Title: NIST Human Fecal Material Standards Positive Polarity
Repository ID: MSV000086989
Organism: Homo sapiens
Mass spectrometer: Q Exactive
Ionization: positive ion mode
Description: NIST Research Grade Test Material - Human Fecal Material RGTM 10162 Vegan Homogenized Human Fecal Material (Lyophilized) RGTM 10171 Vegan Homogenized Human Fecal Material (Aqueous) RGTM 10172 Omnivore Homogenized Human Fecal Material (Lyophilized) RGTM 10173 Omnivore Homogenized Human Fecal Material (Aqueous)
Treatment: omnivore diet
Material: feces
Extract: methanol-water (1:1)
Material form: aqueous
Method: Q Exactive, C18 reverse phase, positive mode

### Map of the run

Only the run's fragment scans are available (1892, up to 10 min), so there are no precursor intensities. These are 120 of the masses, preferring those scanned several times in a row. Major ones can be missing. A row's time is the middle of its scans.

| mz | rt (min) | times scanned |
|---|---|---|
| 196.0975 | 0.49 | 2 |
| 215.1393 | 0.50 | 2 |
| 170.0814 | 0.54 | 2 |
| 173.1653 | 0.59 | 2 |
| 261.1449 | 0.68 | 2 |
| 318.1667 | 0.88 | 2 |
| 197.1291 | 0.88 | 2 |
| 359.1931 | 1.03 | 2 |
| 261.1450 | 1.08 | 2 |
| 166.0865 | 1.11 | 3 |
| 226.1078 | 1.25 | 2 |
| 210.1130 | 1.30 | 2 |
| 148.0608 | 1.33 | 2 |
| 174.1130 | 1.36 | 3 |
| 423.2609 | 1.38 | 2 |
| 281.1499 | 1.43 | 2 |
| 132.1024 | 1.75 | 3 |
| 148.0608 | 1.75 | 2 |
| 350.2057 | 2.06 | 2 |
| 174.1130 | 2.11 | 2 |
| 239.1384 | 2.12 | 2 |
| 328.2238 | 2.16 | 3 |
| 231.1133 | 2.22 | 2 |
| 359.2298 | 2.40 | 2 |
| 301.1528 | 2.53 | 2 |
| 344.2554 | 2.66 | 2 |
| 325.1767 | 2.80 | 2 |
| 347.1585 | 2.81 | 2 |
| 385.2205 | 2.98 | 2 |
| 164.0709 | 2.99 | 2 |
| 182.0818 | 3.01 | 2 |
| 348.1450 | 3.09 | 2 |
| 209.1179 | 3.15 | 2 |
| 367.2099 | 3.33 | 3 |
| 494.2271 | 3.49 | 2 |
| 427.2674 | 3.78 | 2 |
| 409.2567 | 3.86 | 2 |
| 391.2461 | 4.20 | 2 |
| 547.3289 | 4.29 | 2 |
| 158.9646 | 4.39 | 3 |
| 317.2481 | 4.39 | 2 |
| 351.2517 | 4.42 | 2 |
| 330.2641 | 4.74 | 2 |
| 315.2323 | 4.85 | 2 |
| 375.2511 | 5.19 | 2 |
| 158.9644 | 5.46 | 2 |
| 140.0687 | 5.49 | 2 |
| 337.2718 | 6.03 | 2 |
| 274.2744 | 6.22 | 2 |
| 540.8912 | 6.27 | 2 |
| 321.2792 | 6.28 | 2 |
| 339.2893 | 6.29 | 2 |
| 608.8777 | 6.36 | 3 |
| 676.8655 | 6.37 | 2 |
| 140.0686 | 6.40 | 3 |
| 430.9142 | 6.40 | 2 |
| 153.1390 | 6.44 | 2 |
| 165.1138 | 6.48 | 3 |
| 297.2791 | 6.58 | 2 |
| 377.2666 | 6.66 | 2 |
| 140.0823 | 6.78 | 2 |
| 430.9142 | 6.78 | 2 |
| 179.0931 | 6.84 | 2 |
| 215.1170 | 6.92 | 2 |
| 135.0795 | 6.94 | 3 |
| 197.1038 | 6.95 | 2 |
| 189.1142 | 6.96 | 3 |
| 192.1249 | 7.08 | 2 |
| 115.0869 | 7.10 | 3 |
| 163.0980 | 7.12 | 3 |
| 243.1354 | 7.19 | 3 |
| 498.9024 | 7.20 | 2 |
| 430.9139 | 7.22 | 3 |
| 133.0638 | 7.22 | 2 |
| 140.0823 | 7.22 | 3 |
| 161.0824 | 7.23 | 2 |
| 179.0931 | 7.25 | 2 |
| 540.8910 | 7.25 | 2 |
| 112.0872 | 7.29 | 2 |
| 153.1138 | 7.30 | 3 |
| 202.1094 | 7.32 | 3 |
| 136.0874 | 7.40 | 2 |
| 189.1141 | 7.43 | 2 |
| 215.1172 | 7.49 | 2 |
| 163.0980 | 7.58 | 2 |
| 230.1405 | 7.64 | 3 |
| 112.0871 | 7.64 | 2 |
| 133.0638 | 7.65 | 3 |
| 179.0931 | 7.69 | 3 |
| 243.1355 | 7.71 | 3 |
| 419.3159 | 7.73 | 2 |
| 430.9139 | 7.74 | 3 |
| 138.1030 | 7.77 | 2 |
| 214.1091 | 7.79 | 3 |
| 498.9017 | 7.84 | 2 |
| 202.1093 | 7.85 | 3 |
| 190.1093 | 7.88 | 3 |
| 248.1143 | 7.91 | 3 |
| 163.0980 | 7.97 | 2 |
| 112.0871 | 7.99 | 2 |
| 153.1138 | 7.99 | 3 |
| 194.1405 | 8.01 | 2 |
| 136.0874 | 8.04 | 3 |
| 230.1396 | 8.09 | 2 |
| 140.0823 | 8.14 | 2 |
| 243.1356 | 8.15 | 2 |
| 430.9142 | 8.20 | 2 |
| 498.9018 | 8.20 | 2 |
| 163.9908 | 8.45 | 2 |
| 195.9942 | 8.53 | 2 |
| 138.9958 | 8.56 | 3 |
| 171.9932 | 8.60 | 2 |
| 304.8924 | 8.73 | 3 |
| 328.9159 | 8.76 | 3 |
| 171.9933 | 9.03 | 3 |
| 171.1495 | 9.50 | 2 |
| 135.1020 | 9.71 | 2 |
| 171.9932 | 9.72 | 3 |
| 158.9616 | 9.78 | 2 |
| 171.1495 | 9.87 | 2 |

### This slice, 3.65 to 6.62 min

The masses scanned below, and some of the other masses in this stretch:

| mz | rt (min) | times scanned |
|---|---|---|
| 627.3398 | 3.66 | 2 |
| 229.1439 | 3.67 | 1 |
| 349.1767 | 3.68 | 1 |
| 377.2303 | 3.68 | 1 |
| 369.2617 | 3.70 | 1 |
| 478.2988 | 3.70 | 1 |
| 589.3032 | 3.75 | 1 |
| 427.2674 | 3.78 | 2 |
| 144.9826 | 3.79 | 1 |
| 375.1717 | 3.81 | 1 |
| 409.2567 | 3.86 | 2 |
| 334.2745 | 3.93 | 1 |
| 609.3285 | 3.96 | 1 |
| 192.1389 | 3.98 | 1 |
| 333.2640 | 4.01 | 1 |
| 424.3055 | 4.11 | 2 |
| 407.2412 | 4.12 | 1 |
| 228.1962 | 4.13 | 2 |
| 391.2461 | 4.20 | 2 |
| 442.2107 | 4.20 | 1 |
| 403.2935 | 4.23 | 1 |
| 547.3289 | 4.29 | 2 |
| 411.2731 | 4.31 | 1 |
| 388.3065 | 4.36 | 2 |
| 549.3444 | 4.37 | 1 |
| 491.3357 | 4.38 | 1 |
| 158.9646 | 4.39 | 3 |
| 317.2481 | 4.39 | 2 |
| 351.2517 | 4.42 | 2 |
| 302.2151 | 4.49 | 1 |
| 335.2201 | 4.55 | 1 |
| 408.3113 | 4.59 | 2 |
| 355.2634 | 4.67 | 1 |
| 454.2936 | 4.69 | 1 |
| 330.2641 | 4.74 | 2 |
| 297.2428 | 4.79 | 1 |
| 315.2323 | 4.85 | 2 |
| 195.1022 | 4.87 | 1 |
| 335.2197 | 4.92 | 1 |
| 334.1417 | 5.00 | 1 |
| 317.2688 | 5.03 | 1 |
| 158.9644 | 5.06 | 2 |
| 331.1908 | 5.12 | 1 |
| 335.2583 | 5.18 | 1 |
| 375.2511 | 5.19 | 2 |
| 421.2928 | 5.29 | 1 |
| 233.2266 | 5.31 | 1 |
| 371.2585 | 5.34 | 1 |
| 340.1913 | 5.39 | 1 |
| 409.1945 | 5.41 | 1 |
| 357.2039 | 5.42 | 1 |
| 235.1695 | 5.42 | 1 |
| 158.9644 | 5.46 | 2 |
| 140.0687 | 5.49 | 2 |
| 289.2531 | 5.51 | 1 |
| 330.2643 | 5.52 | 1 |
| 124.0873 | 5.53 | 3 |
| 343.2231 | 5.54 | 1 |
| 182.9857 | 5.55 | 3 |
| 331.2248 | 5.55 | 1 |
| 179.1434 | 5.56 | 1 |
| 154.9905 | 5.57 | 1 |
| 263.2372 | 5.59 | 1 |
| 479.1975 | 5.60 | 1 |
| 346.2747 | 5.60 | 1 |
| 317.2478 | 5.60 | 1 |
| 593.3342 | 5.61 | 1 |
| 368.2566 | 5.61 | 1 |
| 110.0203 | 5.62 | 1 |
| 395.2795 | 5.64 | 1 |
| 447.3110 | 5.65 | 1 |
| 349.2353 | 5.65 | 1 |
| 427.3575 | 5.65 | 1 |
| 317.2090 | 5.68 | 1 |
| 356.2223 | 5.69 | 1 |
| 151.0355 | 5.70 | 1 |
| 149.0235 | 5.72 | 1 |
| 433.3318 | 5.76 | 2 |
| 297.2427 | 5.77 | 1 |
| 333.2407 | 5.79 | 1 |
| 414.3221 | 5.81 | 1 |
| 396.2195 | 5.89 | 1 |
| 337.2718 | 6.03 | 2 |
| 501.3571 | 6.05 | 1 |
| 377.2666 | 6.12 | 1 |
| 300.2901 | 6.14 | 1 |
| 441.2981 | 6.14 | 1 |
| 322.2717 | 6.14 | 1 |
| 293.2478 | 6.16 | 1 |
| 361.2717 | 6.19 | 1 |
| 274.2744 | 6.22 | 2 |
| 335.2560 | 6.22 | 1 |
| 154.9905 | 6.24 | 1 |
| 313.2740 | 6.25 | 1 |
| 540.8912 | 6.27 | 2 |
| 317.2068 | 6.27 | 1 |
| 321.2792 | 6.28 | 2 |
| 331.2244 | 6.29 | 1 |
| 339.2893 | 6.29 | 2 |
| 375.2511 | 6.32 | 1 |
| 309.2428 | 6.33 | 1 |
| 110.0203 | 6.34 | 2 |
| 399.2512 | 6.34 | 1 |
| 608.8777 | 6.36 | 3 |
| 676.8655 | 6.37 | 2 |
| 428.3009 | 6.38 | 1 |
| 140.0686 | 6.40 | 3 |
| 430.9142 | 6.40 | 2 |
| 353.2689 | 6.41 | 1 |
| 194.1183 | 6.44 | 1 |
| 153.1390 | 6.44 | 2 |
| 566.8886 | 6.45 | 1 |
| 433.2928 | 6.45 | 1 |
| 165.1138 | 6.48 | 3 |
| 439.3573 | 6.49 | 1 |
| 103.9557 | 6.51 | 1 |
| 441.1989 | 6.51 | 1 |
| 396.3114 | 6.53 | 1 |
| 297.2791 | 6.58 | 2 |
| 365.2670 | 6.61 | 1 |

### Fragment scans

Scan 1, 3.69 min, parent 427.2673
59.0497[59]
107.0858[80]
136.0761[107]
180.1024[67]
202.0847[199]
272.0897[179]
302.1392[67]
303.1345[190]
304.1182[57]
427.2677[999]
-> Fragments with one fitting formula: 136.0761 C8H10NO+, 107.0858 C8H11+, 59.0497 C3H7O+. Often a marker: 136.0761 (tyrosine immonium); isomers are possible. No formula scored well. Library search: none.

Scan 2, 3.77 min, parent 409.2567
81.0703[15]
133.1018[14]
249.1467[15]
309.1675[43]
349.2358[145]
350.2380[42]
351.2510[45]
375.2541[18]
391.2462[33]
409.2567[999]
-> Ion C21H38NaO6+, likely [M+Na]+ of C21H38O6; structure open.
Assigned peaks: 81.0703 C6H9+; 133.1018 C10H13+; 249.1467 C13H22NaO3+; 309.1675 C15H26NaO5+; 349.2358 C19H34NaO4+ loss of C2H4O2; 351.2510 C19H36NaO4+ loss of C2H2O2; 391.2462 C21H36NaO5+ loss of H2O; 409.2567 C21H38NaO6+ (precursor)

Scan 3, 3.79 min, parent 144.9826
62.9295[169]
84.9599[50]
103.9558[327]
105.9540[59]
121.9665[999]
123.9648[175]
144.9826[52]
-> Likely inorganic or metal-containing ion.

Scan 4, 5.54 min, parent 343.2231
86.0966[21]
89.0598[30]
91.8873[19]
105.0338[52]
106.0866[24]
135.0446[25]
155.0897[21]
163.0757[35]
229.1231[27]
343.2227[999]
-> Tentative composition C17H31N2O5+. This scan alone may not settle the call.
Assigned peaks: 86.0966 C5H12N+; 105.0338 C7H5O+; 106.0866 C4H12NO2+; 135.0446 C8H7O2+; 163.0757 C10H11O2+; 229.1231 C15H17O2+; 343.2227 C17H31N2O5+ (precursor)

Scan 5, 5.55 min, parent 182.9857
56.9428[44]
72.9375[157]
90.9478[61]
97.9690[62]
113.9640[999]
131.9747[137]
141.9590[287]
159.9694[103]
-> Likely inorganic or metal-containing ion.

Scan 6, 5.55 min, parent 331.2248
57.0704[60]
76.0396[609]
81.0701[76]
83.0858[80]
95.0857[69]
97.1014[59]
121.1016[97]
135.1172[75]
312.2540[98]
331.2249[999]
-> The ion is C19H32NaO3+. This ion alone may not settle the call.

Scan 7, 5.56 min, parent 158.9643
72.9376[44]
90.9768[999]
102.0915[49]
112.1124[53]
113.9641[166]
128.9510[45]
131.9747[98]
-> Likely salt cluster ion.

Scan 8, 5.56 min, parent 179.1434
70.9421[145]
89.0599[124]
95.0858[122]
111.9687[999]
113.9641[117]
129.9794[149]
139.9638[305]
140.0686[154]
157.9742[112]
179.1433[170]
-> Tentative composition C12H19O+. Much of the strong signal is not assigned to this ion.

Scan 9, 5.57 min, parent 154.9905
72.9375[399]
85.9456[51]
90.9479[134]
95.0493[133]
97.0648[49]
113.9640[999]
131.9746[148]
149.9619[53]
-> Likely inorganic or metal-containing ion.

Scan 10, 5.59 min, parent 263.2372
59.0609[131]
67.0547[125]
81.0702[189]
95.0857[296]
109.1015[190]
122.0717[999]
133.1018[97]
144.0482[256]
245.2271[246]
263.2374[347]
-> The ion is C18H31O+.

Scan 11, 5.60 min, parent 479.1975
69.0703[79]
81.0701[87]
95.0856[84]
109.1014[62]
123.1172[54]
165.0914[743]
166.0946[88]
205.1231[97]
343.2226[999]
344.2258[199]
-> Fragments with one fitting formula: 123.1172 C9H15+, 109.1014 C8H13+, 95.0856 C7H11+, 81.0701 C6H9+, 69.0703 C5H9+. No formula scored well. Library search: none.

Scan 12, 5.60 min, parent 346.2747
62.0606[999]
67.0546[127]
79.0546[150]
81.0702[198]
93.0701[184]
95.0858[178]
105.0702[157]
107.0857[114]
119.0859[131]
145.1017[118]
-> NAE 20:5, C22H35NO2, [M+H]+; N-acylethanolamine by its class-specific fragments.
Assigned peaks: 62.0606 C2H8NO+; 67.0546 C5H7+; 79.0546 C6H7+; 81.0702 C6H9+; 93.0701 C7H9+; 95.0858 C7H11+; 105.0702 C8H9+; 107.0857 C8H11+; 119.0859 C9H11+; 145.1017 C11H13+

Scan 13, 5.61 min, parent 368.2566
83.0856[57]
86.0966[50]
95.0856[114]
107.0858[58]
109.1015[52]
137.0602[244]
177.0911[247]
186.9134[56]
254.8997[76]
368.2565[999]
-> Comes out with scan 12, and together they fit one molecule, C22H35NO2, as [M+H]+ there and [M+Na]+ here. Likely the lipid NAE 20:5 (C22H35NO2, [M+Na]+). This ion alone may not settle the call.
Assigned peaks: 83.0856 C6H11+; 86.0966 C5H12N+; 95.0856 C7H11+; 107.0858 C8H11+; 109.1015 C8H13+; 137.0602 C8H9O2+; 177.0911 C11H13O2+; 368.2565 C22H35NNaO2+ (precursor)

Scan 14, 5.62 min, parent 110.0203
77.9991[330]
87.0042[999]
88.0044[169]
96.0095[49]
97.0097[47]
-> Likely inorganic or metal-containing ion. This scan alone may not settle the call.

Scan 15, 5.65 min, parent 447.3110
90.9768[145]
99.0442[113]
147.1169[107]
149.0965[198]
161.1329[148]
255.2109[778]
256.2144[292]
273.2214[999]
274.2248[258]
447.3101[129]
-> Fragments with one fitting formula: 161.1329 C12H17+, 149.0965 C10H13O+, 147.1169 C11H15+, 99.0442 C5H7O2+. No formula scored well. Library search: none.

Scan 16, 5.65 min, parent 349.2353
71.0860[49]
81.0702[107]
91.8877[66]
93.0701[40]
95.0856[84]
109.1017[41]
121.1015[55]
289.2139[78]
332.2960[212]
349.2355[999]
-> Tentative composition C19H34NaO4+. Possibly formed in the source.
Assigned peaks: 71.0860 C5H11+; 81.0702 C6H9+; 93.0701 C7H9+; 95.0856 C7H11+; 109.1017 C8H13+; 121.1015 C9H13+; 289.2139 C17H30NaO2+ loss of C2H4O2; 349.2355 C19H34NaO4+ (precursor)

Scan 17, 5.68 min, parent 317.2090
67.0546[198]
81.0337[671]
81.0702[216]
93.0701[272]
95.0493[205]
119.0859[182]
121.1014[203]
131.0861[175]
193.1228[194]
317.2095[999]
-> Ion C18H30NaO3+, likely [M+Na]+ of C18H30O3; structure open.
Assigned peaks: 67.0546 C5H7+; 81.0337 C5H5O+; 81.0702 C6H9+; 93.0701 C7H9+; 95.0493 C6H7O+; 119.0859 C9H11+; 121.1014 C9H13+; 131.0861 C10H11+; 193.1228 C12H17O2+; 317.2095 C18H30NaO3+ (precursor)

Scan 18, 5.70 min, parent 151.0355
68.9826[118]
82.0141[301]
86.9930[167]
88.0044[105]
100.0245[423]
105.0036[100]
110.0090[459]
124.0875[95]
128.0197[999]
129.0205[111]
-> Probably not a sample metabolite as such: magnesium adduct ion, MgC5H7N2O2+.

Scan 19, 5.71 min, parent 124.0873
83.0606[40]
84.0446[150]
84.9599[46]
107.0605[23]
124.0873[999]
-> Tentative composition C6H10N3+.

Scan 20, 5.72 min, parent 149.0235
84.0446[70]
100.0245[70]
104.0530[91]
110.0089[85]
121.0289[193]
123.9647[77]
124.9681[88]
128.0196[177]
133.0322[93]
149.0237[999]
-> The ion is C8H5O3+. This scan alone may not settle the call.

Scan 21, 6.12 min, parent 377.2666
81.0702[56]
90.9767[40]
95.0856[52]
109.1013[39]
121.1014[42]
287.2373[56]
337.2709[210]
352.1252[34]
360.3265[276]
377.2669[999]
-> Tentative composition C21H38NaO4+.
Assigned peaks: 81.0702 C6H9+; 95.0856 C7H11+; 109.1013 C8H13+; 121.1014 C9H13+; 287.2373 C20H31O+; 377.2669 C21H38NaO4+ (precursor)

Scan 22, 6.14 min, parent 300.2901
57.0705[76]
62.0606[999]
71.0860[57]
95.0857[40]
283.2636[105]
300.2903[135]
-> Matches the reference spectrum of Palmitoylethanolamide. Formula C18H37NO2, ion [M+H]+, structure CCCCCCCCCCCCCCCC(=O)NCCO. Chain isomers are possible.
Assigned peaks: 57.0705 C4H9+; 62.0606 C2H8NO+; 71.0860 C5H11+; 95.0857 C7H11+; 283.2636 C18H35O2+ loss of NH3; 300.2903 C18H38NO2+ (precursor)

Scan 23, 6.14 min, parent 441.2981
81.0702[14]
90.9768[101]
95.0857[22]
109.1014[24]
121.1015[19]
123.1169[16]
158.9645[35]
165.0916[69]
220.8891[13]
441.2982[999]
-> Tentative composition C26H42NaO4+.

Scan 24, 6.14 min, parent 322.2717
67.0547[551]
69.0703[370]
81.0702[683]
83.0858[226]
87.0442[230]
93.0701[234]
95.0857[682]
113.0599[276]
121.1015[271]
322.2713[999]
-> Comes out with scan 22, and the two masses fit one molecule, C18H37NO2, as [M+H]+ there and [M+Na]+ here. Likely Palmitoylethanolamide, CCCCCCCCCCCCCCCC(=O)NCCO or a close isomer (C18H37NO2, [M+Na]+). This ion alone may not settle the call.
Assigned peaks: 67.0547 C5H7+; 69.0703 C5H9+; 81.0702 C6H9+; 83.0858 C6H11+; 87.0442 C4H7O2+; 93.0701 C7H9+; 95.0857 C7H11+; 113.0599 C6H9O2+; 121.1015 C9H13+; 322.2713 C18H37NNaO2+ (precursor)

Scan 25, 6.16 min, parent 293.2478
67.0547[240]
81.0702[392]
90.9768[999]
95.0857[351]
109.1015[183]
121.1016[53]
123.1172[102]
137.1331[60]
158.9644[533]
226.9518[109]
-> The ion is C19H33O2+. Much of the strong signal is not assigned to this ion.

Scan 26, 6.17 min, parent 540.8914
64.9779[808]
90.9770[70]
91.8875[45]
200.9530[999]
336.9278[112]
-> Likely inorganic or metal-containing ion.

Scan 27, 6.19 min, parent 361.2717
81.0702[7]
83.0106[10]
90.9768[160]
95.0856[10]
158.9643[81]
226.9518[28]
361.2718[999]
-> The ion is C21H38NaO3+. This ion alone may not settle the call.

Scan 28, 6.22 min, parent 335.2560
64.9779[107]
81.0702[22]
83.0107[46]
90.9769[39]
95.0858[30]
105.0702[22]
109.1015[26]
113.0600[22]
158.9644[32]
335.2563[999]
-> Tentative composition C19H36NaO3+.
Assigned peaks: 81.0702 C6H9+; 83.0107 C2H4NaO2+; 95.0858 C7H11+; 105.0702 C8H9+; 109.1015 C8H13+; 113.0600 C6H9O2+; 335.2563 C19H36NaO3+ (precursor)

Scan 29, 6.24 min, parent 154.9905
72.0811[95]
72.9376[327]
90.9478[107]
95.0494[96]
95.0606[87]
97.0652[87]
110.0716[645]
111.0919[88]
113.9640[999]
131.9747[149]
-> Probably not a sample metabolite as such: iron adduct ion, FeC4H7N2O+.

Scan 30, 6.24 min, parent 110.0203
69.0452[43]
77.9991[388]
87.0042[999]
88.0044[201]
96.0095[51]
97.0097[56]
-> Likely inorganic or metal-containing ion. This scan alone may not settle the call.

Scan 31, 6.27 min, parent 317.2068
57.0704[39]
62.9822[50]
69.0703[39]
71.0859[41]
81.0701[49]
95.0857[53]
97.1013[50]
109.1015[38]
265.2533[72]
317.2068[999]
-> Fragments with one fitting formula: 109.1015 C8H13+, 97.1013 C7H13+, 95.0857 C7H11+, 81.0701 C6H9+, 71.0859 C5H11+, 69.0703 C5H9+, 57.0704 C4H9+. No formula scored well. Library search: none.

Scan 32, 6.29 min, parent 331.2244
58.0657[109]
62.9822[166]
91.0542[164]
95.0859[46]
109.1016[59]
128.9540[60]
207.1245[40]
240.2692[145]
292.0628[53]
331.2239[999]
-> Fragments with one fitting formula: 109.1016 C8H13+, 95.0859 C7H11+, 91.0542 C7H7+, 58.0657 C3H8N+. Often a marker: 91.0542 (benzyl or tropylium); isomers are possible. No formula scored well. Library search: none.

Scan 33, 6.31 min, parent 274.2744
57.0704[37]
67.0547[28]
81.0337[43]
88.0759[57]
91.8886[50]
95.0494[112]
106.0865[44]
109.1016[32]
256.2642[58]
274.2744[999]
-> The ion is C16H36NO2+. Likely class: Fatty Acyls.
Assigned peaks: 57.0704 C4H9+; 67.0547 C5H7+; 109.1016 C8H13+; 256.2642 C16H34NO+ loss of H2O; 274.2744 C16H36NO2+ (precursor)

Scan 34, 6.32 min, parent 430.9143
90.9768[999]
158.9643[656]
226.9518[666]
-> Likely salt cluster ion.

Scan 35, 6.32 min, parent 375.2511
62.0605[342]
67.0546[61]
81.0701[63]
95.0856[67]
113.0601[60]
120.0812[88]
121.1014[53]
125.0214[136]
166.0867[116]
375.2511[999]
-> Fragments with one fitting formula: 121.1014 C9H13+, 120.0812 C8H10N+, 113.0601 C6H9O2+, 95.0856 C7H11+, 81.0701 C6H9+, 67.0546 C5H7+, 62.0605 C2H8NO+. Often a marker: 120.0812 (phenylalanine immonium); isomers are possible. No formula scored well. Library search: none.

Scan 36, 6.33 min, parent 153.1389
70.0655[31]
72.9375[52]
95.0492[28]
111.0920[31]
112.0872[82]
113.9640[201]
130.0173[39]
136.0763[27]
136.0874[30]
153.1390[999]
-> Tentative composition C9H17N2+. This ion alone may not settle the call.

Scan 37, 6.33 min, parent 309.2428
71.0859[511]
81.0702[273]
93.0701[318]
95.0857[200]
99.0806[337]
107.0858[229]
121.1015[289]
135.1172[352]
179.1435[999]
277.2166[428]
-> Tentatively the lipid FA 18:3;O methyl ester (C19H32O3, [M+H]+).
Assigned peaks: 71.0859 C5H11+; 81.0702 C6H9+; 93.0701 C7H9+; 95.0857 C7H11+; 99.0806 C6H11O+; 107.0858 C8H11+; 121.1015 C9H13+; 135.1172 C10H15+; 179.1435 C12H19O+; 277.2166 C18H29O2+ loss of CH4O

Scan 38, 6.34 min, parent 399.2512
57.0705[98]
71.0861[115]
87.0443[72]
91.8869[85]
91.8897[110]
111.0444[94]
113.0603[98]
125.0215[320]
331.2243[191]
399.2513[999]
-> Tentative composition C23H36NaO4+.
Assigned peaks: 57.0705 C4H9+; 71.0861 C5H11+; 87.0443 C4H7O2+; 111.0444 C6H7O2+; 113.0603 C6H9O2+; 125.0215 C4H6NaO3+; 331.2243 C19H32NaO3+ loss of C4H4O; 399.2513 C23H36NaO4+ (precursor)

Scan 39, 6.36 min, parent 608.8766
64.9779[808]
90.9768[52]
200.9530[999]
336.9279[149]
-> Likely inorganic or metal-containing ion.

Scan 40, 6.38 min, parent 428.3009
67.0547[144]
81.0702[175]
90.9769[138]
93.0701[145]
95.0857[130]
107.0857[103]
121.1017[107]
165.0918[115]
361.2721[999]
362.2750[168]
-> Ion C23H42NO6+, likely [M+NH4]+ of C23H38O6; structure open.

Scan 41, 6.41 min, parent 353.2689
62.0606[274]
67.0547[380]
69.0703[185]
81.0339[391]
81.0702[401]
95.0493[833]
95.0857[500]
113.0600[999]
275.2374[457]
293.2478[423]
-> The ion is C21H37O4+. This scan alone may not settle the call.
Structure candidates for C21H36O4 [M+H]+, most likely first: Persenone C, CCC=CCCCCCCCCCC=CC(=O)CC(O)COC(C)=O, p=0.10; not listed, p=0.90
Assigned peaks: 67.0547 C5H7+; 69.0703 C5H9+; 81.0339 C5H5O+; 81.0702 C6H9+; 95.0493 C6H7O+; 95.0857 C7H11+; 113.0600 C6H9O2+; 275.2374 C19H31O+ loss of C2H6O3; 293.2478 C19H33O2+ loss of C2H4O2

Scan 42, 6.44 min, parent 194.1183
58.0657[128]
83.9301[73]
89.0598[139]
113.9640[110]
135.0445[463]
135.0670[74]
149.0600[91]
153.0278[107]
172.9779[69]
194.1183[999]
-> Ion C11H16NO2+, likely [M+H]+ of C11H15NO2; structure open.
Assigned peaks: 58.0657 C3H8N+; 135.0445 C8H7O2+ loss of C3H9N; 149.0600 C9H9O2+ loss of C2H7N; 194.1183 C11H16NO2+ (precursor)

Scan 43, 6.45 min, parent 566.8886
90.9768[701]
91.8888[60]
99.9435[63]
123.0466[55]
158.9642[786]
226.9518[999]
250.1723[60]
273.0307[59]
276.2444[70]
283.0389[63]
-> Likely salt cluster ion.

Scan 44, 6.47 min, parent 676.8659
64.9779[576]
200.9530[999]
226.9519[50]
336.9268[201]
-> Likely inorganic or metal-containing ion.

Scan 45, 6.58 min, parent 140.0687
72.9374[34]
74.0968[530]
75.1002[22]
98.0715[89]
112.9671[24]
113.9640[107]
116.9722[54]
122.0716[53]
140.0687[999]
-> Fragments with one fitting formula: 98.0715 C4H8N3+. No formula scored well. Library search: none.

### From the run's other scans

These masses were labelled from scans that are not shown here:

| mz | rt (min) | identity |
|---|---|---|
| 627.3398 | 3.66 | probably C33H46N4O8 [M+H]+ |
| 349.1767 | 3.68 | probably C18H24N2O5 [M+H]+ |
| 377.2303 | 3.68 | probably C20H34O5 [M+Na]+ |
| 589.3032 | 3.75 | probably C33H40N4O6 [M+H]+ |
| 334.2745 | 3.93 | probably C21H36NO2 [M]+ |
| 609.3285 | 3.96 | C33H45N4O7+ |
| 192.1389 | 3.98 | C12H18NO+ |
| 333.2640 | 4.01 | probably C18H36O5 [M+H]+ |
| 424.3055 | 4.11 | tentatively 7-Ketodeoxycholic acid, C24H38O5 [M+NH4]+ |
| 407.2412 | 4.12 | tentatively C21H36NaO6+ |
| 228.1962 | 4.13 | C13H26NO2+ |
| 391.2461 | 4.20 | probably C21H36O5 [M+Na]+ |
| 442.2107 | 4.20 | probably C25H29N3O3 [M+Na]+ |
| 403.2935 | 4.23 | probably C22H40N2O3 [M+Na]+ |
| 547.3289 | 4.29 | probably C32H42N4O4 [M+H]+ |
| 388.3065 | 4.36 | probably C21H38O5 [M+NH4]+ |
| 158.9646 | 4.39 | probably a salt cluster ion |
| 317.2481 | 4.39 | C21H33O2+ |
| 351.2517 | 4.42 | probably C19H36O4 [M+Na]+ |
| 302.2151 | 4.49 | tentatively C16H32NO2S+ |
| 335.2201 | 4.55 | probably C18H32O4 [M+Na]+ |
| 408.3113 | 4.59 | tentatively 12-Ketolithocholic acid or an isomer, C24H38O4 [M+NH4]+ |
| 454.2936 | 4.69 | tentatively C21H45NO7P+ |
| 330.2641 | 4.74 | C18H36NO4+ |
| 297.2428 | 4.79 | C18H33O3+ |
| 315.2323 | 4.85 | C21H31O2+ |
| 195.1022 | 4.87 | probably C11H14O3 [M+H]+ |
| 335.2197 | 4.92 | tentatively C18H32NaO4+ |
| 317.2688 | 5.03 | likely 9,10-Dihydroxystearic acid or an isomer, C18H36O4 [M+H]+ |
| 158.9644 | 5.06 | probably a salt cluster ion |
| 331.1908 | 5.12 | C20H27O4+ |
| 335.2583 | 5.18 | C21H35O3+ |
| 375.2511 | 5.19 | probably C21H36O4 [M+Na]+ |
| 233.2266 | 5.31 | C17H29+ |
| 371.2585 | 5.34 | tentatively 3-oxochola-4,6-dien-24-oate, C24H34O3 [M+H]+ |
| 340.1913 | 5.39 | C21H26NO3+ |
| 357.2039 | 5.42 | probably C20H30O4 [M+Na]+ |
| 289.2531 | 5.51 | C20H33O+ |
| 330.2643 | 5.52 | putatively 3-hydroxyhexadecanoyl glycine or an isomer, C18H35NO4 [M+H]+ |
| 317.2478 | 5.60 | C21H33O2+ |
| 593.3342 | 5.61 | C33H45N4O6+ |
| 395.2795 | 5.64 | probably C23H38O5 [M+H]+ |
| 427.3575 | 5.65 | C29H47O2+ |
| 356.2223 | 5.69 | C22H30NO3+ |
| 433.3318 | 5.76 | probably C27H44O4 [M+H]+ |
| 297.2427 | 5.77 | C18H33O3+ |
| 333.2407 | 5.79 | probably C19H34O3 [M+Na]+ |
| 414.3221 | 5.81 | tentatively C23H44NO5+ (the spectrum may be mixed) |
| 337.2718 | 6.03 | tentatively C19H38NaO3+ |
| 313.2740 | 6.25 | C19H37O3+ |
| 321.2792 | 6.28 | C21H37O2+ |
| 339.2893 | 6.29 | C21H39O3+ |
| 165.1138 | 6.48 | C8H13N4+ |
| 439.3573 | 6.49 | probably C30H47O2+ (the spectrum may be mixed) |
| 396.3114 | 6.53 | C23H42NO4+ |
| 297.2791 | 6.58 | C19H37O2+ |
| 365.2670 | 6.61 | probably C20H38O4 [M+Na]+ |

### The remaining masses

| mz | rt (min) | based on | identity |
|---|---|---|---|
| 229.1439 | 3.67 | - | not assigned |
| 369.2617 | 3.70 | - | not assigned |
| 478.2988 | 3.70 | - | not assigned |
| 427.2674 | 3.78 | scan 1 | not assigned |
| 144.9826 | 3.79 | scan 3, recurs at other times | probably an inorganic or metal-containing ion (perhaps background, or a peak's tail) |
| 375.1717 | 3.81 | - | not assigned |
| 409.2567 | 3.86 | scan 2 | probably C21H38O6 [M+Na]+ |
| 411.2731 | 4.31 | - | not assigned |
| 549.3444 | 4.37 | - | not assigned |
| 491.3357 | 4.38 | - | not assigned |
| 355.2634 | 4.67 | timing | probably [M+H-2H2O]+ of the molecule that gives 408.3113 (tentatively 12-Ketolithocholic acid or an isomer) |
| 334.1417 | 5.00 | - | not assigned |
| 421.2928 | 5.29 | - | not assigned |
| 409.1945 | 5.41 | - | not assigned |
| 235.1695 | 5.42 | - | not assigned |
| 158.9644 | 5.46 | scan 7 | probably a salt cluster ion |
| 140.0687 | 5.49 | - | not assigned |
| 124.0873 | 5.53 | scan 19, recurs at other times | tentatively C6H10N3+ (perhaps background, or a peak's tail) |
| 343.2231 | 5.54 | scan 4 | tentatively C17H31N2O5+ |
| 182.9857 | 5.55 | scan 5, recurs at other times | probably an inorganic or metal-containing ion (perhaps background, or a peak's tail) |
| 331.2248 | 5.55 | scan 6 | probably C19H32NaO3+ |
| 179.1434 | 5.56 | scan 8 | tentatively C12H19O+ (the spectrum may be mixed) |
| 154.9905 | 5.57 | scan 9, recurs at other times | probably an inorganic or metal-containing ion (perhaps background, or a peak's tail) |
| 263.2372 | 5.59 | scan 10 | probably C18H31O+ |
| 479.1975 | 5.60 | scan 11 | not assigned |
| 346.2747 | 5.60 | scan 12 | NAE 20:5, C22H35NO2 [M+H]+ |
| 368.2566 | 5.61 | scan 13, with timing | probably [M+Na]+ of the molecule that gives 346.2747 (NAE 20:5) |
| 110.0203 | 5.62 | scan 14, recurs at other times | probably an inorganic or metal-containing ion (perhaps background, or a peak's tail) |
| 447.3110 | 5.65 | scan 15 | not assigned |
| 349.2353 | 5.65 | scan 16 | tentatively C19H34NaO4+ |
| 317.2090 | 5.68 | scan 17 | probably C18H30O3 [M+Na]+ |
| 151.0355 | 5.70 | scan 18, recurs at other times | probably a magnesium adduct ion (perhaps background, or a peak's tail) |
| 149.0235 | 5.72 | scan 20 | probably C8H5O3+ |
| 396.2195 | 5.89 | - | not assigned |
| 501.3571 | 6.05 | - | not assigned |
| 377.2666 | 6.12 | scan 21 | tentatively C21H38NaO4+ |
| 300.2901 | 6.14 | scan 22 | putatively Palmitoylethanolamide or an isomer, C18H37NO2 [M+H]+ |
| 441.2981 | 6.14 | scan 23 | tentatively C26H42NaO4+ |
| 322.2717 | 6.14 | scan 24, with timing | probably [M+Na]+ of the molecule that gives 300.2901 (putatively Palmitoylethanolamide or an isomer) |
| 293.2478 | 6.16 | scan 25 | probably C19H33O2+ (the spectrum may be mixed) |
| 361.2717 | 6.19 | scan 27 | probably C21H38NaO3+ |
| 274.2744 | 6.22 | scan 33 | C16H36NO2+ |
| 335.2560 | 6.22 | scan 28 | tentatively C19H36NaO3+ |
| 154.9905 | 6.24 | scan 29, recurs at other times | probably an iron adduct ion (perhaps background, or a peak's tail) |
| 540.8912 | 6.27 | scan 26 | probably an inorganic or metal-containing ion |
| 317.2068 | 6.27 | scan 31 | not assigned |
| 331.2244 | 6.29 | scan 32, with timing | probably [M+Na]+ of the molecule that gives 309.2428 (tentatively FA 18:3;O methyl ester) |
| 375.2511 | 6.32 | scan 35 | not assigned |
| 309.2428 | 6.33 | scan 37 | tentatively FA 18:3;O methyl ester, C19H32O3 [M+H]+ |
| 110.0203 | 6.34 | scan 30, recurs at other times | probably an inorganic or metal-containing ion (perhaps background, or a peak's tail) |
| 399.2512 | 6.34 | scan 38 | tentatively C23H36NaO4+ |
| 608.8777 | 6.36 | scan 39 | probably an inorganic or metal-containing ion |
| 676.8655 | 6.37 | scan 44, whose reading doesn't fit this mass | not assigned |
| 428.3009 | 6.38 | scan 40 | probably C23H38O6 [M+NH4]+ |
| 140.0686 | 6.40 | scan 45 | not assigned |
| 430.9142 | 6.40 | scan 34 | probably a salt cluster ion |
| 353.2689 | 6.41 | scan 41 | probably C21H37O4+ |
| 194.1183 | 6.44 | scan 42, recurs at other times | probably C11H15NO2 [M+H]+ (perhaps background, or a peak's tail) |
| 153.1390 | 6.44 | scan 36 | tentatively C9H17N2+ |
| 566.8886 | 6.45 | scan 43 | probably a salt cluster ion |
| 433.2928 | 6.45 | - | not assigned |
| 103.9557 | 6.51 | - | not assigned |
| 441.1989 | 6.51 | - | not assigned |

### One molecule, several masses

- At 4.59 min, 2 masses probably come from one molecule, tentatively 12-Ketolithocholic acid or an isomer (C24H38O4): 408.3113 [M+NH4]+ and 355.2634 [M+H-2H2O]+.
- At 5.60 min, 2 masses probably come from one molecule, NAE 20:5 (C22H35NO2): 346.2747 [M+H]+ and 368.2566 [M+Na]+.
- At 6.14 min, 2 masses probably come from one molecule, putatively Palmitoylethanolamide or an isomer (C18H37NO2): 300.2901 [M+H]+ and 322.2717 [M+Na]+.
- At 6.33 min, 2 masses probably come from one molecule, tentatively FA 18:3;O methyl ester (C19H32O3): 309.2428 [M+H]+ and 331.2244 [M+Na]+.